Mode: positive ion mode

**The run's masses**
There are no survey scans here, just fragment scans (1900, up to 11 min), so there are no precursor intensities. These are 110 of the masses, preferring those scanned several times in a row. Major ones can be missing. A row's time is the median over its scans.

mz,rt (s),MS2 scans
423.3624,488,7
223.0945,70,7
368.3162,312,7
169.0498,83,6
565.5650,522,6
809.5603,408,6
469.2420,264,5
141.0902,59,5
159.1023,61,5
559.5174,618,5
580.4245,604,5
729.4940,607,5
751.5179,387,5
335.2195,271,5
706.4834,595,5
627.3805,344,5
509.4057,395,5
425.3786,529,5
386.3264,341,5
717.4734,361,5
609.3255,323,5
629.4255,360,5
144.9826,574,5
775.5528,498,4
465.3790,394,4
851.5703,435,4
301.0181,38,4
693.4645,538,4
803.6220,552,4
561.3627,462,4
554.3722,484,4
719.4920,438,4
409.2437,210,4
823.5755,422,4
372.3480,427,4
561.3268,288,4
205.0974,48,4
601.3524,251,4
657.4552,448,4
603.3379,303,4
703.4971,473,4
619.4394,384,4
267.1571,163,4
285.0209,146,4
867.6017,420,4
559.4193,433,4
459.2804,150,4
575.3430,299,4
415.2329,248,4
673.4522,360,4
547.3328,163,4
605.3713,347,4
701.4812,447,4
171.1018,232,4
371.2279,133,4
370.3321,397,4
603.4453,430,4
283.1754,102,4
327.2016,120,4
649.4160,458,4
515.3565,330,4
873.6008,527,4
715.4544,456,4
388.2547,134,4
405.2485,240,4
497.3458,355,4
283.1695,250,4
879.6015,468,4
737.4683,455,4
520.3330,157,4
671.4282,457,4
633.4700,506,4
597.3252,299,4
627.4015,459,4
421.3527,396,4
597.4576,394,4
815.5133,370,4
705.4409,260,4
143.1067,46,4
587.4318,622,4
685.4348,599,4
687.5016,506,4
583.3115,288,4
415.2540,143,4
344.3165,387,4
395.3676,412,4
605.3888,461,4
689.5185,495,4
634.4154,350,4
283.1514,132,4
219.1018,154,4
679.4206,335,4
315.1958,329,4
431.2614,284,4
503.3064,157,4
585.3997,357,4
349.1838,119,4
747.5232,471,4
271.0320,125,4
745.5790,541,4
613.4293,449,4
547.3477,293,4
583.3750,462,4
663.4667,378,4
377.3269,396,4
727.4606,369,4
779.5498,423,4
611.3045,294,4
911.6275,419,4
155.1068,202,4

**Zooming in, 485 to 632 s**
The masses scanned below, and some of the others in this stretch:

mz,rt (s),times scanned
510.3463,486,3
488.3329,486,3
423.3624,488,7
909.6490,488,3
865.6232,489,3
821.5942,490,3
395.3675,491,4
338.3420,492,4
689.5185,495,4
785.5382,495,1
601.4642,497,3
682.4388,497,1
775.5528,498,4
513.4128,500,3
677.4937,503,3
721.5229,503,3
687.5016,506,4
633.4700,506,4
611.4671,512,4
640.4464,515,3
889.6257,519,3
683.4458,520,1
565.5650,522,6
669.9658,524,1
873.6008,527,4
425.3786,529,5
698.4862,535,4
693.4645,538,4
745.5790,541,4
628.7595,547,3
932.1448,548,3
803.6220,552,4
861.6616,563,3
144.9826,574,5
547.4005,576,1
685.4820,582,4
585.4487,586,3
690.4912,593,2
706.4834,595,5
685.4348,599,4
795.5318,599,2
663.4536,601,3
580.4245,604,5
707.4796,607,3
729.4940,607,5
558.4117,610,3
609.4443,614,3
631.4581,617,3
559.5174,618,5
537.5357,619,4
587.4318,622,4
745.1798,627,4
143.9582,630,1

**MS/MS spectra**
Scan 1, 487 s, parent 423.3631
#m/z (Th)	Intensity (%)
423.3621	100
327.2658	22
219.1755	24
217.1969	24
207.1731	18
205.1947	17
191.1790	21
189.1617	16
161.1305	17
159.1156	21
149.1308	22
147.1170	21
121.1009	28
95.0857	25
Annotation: Ion formula probably C30H47O+.

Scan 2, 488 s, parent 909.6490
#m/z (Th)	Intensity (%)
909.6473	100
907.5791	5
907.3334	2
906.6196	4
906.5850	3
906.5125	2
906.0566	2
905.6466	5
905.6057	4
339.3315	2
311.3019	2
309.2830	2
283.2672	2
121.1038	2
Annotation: Ion formula probably C46H94NaO15+. This ion alone may not settle the call.

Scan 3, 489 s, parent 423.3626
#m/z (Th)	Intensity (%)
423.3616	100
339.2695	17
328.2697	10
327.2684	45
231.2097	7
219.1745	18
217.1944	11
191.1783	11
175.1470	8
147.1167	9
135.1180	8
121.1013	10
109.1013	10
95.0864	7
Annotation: Likely formula C30H46O ([M+H]+, ion C30H47O+). Confidence 0.84.
Fragment ions: 423.3616 = C30H47O+ (precursor); 339.2695 = C24H35O+ (C6H12 lost); 327.2684 = C23H35O+ (C7H12 lost); 219.1745 = C15H23O+; 217.1944 = C16H25+; 147.1167 = C11H15+; 135.1180 = C10H15+; 121.1013 = C9H13+; 109.1013 = C8H13+; 95.0864 = C7H11+

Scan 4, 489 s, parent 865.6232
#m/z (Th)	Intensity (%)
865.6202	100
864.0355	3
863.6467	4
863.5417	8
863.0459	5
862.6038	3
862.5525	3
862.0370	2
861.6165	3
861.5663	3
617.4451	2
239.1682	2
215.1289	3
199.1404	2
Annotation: Ion formula probably C44H90NaO14+. This ion alone may not settle the call.

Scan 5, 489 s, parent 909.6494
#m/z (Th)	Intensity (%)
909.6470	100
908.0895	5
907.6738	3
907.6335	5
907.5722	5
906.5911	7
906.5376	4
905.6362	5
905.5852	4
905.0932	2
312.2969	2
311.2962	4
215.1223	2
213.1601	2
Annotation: Ion formula probably C46H94NaO15+. This ion alone may not settle the call.

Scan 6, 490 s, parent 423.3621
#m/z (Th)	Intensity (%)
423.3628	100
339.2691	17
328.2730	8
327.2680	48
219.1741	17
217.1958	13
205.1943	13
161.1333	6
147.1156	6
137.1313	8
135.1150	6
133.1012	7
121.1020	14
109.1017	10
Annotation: Likely formula C30H46O ([M+H]+, ion C30H47O+). Confidence 0.85.
Fragment ions: 423.3628 = C30H47O+ (precursor); 339.2691 = C24H35O+ (C6H12 lost); 327.2680 = C23H35O+ (C7H12 lost); 219.1741 = C15H23O+; 217.1958 = C16H25+; 161.1333 = C12H17+; 133.1012 = C10H13+; 121.1020 = C9H13+; 109.1017 = C8H13+

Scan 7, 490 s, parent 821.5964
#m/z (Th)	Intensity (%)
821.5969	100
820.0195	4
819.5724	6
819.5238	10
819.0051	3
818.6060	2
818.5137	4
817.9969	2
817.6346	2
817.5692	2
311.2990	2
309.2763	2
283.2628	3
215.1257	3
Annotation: Ion formula probably C42H86NaO13+. This ion alone may not settle the call.

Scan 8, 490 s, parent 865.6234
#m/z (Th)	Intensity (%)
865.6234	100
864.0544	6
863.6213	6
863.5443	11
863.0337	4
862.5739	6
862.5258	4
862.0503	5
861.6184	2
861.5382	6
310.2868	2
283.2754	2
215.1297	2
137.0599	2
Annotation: Ion formula probably C44H90NaO14+. This ion alone may not settle the call.

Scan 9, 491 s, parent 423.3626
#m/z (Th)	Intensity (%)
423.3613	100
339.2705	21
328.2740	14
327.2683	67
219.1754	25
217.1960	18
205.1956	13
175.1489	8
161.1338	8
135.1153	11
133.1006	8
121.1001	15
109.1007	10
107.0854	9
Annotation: Likely formula C30H46O ([M+H]+, ion C30H47O+). Confidence 0.84.
Fragment ions: 423.3613 = C30H47O+ (precursor); 327.2683 = C23H35O+ (C7H12 lost); 219.1754 = C15H23O+; 217.1960 = C16H25+; 205.1956 = C15H25+; 175.1489 = C13H19+; 133.1006 = C10H13+; 109.1007 = C8H13+; 107.0854 = C8H11+

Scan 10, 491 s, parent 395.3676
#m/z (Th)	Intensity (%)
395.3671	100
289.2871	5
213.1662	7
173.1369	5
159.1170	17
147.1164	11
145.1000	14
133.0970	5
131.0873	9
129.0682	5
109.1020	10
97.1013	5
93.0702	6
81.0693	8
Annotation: Composition C29H47+; not identified further. This scan alone may not settle the call.

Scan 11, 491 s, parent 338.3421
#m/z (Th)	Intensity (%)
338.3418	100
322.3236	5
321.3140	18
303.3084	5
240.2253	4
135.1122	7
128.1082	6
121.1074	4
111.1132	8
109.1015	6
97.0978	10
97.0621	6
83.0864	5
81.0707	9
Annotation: Composition C22H44NO+; not identified further.

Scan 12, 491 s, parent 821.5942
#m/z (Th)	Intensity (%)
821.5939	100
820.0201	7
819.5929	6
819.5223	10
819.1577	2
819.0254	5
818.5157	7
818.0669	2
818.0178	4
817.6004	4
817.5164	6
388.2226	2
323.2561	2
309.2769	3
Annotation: Ion formula probably C42H86NaO13+. This ion alone may not settle the call.

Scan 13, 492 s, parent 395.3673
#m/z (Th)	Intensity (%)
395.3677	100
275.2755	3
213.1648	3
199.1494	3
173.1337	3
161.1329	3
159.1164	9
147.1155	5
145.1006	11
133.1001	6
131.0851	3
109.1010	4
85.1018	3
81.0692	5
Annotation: Ion formula probably C29H47+. Confidence 0.88.
Chance of each structure: Ikshusterol, CCC(CCC(C)C1CCC2C3C(O)C=C4CC(O)CCC4(C)C3CCC12C)C(C)C as [M+H-2H2O]+ (0.19); Stigmast-4-ene-3,6-diol, CCC(CCC(C)C1CCC2C3CC(O)C4=CC(O)CCC4(C)C3CCC12C)C(C)C as [M+H-2H2O]+ (0.04); CCC(CCC(C)C1CCC2C3C=CC4=CC=CCC4(C)C3CCC12C)C(C)C as [M+H]+ (0.04); something else (0.73)
Fragment ions: 395.3677 = C29H47+ (precursor); 213.1648 = C16H21+; 199.1494 = C15H19+; 161.1329 = C12H17+; 159.1164 = C12H15+; 145.1006 = C11H13+; 131.0851 = C10H11+; 109.1010 = C8H13+; 85.1018 = C6H13+; 81.0692 = C6H9+

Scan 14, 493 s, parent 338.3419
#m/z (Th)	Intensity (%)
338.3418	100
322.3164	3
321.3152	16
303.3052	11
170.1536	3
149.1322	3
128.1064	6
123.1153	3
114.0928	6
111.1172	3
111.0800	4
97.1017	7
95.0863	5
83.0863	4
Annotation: Likely formula C22H43NO ([M+H]+, ion C22H44NO+). Confidence 0.97. Class: Fatty Acyls.
Fragment ions: 338.3418 = C22H44NO+ (precursor); 321.3152 = C22H41O+ (NH3 lost); 303.3052 = C22H39+ (H2O + NH3 lost); 170.1536 = C10H20NO+; 149.1322 = C11H17+; 128.1064 = C7H14NO+; 111.1172 = C8H15+; 111.0800 = C7H11O+; 97.1017 = C7H13+; 95.0863 = C7H11+; 83.0863 = C6H11+

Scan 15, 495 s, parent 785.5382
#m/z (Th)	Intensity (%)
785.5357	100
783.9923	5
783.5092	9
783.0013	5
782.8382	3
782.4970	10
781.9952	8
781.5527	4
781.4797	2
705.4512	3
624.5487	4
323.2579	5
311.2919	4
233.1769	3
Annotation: No confident formula. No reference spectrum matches.

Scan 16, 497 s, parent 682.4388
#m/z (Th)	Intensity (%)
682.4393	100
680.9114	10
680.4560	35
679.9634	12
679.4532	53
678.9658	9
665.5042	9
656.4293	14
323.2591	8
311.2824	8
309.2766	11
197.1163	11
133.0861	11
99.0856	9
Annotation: Small ions: 133.0861 C6H13O3+. Commonly read as 133.0861 (polyethylene glycol unit), though other structures fit. No confident formula. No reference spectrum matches.

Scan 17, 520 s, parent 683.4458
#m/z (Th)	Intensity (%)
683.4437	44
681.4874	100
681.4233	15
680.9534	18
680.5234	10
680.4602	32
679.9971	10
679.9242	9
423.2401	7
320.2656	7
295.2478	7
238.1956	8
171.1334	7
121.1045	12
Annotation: No confident formula. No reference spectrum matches.

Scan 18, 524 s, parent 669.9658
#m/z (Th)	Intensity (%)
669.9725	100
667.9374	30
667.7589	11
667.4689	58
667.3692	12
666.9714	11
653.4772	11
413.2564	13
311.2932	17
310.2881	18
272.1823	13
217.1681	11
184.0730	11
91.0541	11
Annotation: Small ions: 91.0541 C7H7+. Commonly read as 91.0541 (benzyl or tropylium), though other structures fit. No confident formula. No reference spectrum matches.

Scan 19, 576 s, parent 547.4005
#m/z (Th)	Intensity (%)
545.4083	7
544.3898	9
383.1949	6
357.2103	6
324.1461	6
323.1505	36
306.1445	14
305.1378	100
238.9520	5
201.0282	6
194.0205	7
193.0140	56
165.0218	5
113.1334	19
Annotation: Likely formula C33H54O6 ([M+H]+, ion C33H55O6+). Confidence 0.94.
Fragment ions: 323.1505 = C17H23O6+; 305.1378 = C17H21O5+; 193.0140 = C9H5O5+; 113.1334 = C8H17+

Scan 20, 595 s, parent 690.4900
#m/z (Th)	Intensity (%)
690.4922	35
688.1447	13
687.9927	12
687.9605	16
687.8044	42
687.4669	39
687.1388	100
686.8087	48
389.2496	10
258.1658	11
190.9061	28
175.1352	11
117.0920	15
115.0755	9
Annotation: Small ions: 115.0755 C6H11O2+. No confident formula. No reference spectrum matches.

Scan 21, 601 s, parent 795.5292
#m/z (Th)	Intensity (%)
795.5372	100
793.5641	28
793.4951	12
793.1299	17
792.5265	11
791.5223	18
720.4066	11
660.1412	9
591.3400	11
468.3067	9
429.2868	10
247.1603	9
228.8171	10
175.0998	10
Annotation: No confident formula. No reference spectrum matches.

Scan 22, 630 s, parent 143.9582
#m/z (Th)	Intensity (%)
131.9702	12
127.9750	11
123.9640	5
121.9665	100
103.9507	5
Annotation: Reads as inorganic or metal-containing ion. Confidence 0.65.

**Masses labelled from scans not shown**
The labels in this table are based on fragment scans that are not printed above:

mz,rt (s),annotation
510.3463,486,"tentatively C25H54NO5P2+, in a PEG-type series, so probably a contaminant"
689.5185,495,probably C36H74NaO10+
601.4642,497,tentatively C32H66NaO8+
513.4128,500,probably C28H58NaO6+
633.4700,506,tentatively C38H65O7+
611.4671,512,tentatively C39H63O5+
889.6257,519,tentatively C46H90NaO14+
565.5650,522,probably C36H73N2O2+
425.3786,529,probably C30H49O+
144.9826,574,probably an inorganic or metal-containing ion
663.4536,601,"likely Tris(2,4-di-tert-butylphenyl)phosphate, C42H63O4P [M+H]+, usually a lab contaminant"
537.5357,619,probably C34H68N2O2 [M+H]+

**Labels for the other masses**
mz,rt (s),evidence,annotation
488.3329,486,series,"likely an ethoxylated polymer, in a series with steps of C2H4O"
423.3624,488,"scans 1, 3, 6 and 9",probably C30H46O [M+H]+
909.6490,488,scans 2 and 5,tentatively C46H94NaO15+
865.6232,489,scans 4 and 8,tentatively C44H90NaO14+
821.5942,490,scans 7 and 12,tentatively C42H86NaO13+
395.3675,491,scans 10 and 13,probably C29H47+
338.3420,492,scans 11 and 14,probably C22H43NO [M+H]+
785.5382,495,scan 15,unlabelled
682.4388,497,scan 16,unlabelled
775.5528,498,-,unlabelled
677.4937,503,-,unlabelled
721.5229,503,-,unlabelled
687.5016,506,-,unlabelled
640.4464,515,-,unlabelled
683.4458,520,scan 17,unlabelled
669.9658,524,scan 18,unlabelled
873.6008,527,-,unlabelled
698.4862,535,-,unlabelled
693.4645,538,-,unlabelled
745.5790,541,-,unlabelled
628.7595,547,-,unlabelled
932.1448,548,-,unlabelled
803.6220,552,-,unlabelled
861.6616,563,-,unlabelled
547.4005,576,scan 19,probably C33H54O6 [M+H]+
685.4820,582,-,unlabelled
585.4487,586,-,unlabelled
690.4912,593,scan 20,unlabelled
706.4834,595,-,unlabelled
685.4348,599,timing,"probably [M+Na]+ of the molecule that gives 663.4536 (likely Tris(2,4-di-tert-butylphenyl)phosphate), usually a lab contaminant"
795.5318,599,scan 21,unlabelled
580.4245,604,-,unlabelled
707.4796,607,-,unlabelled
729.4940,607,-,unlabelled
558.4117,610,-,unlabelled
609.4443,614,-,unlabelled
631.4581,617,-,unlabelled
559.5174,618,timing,probably [M+Na]+ of the molecule that gives 537.5357 (C34H68N2O2)
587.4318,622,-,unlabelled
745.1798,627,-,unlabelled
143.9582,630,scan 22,probably an inorganic or metal-containing ion

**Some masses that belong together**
- At 601 s, 2 masses probably come from one molecule, likely Tris(2,4-di-tert-butylphenyl)phosphate (C42H63O4P), usually a lab contaminant: 663.4536 [M+H]+ and 685.4348 [M+Na]+.
- At 619 s, 2 masses probably come from one molecule, C34H68N2O2: 537.5357 [M+H]+ and 559.5174 [M+Na]+.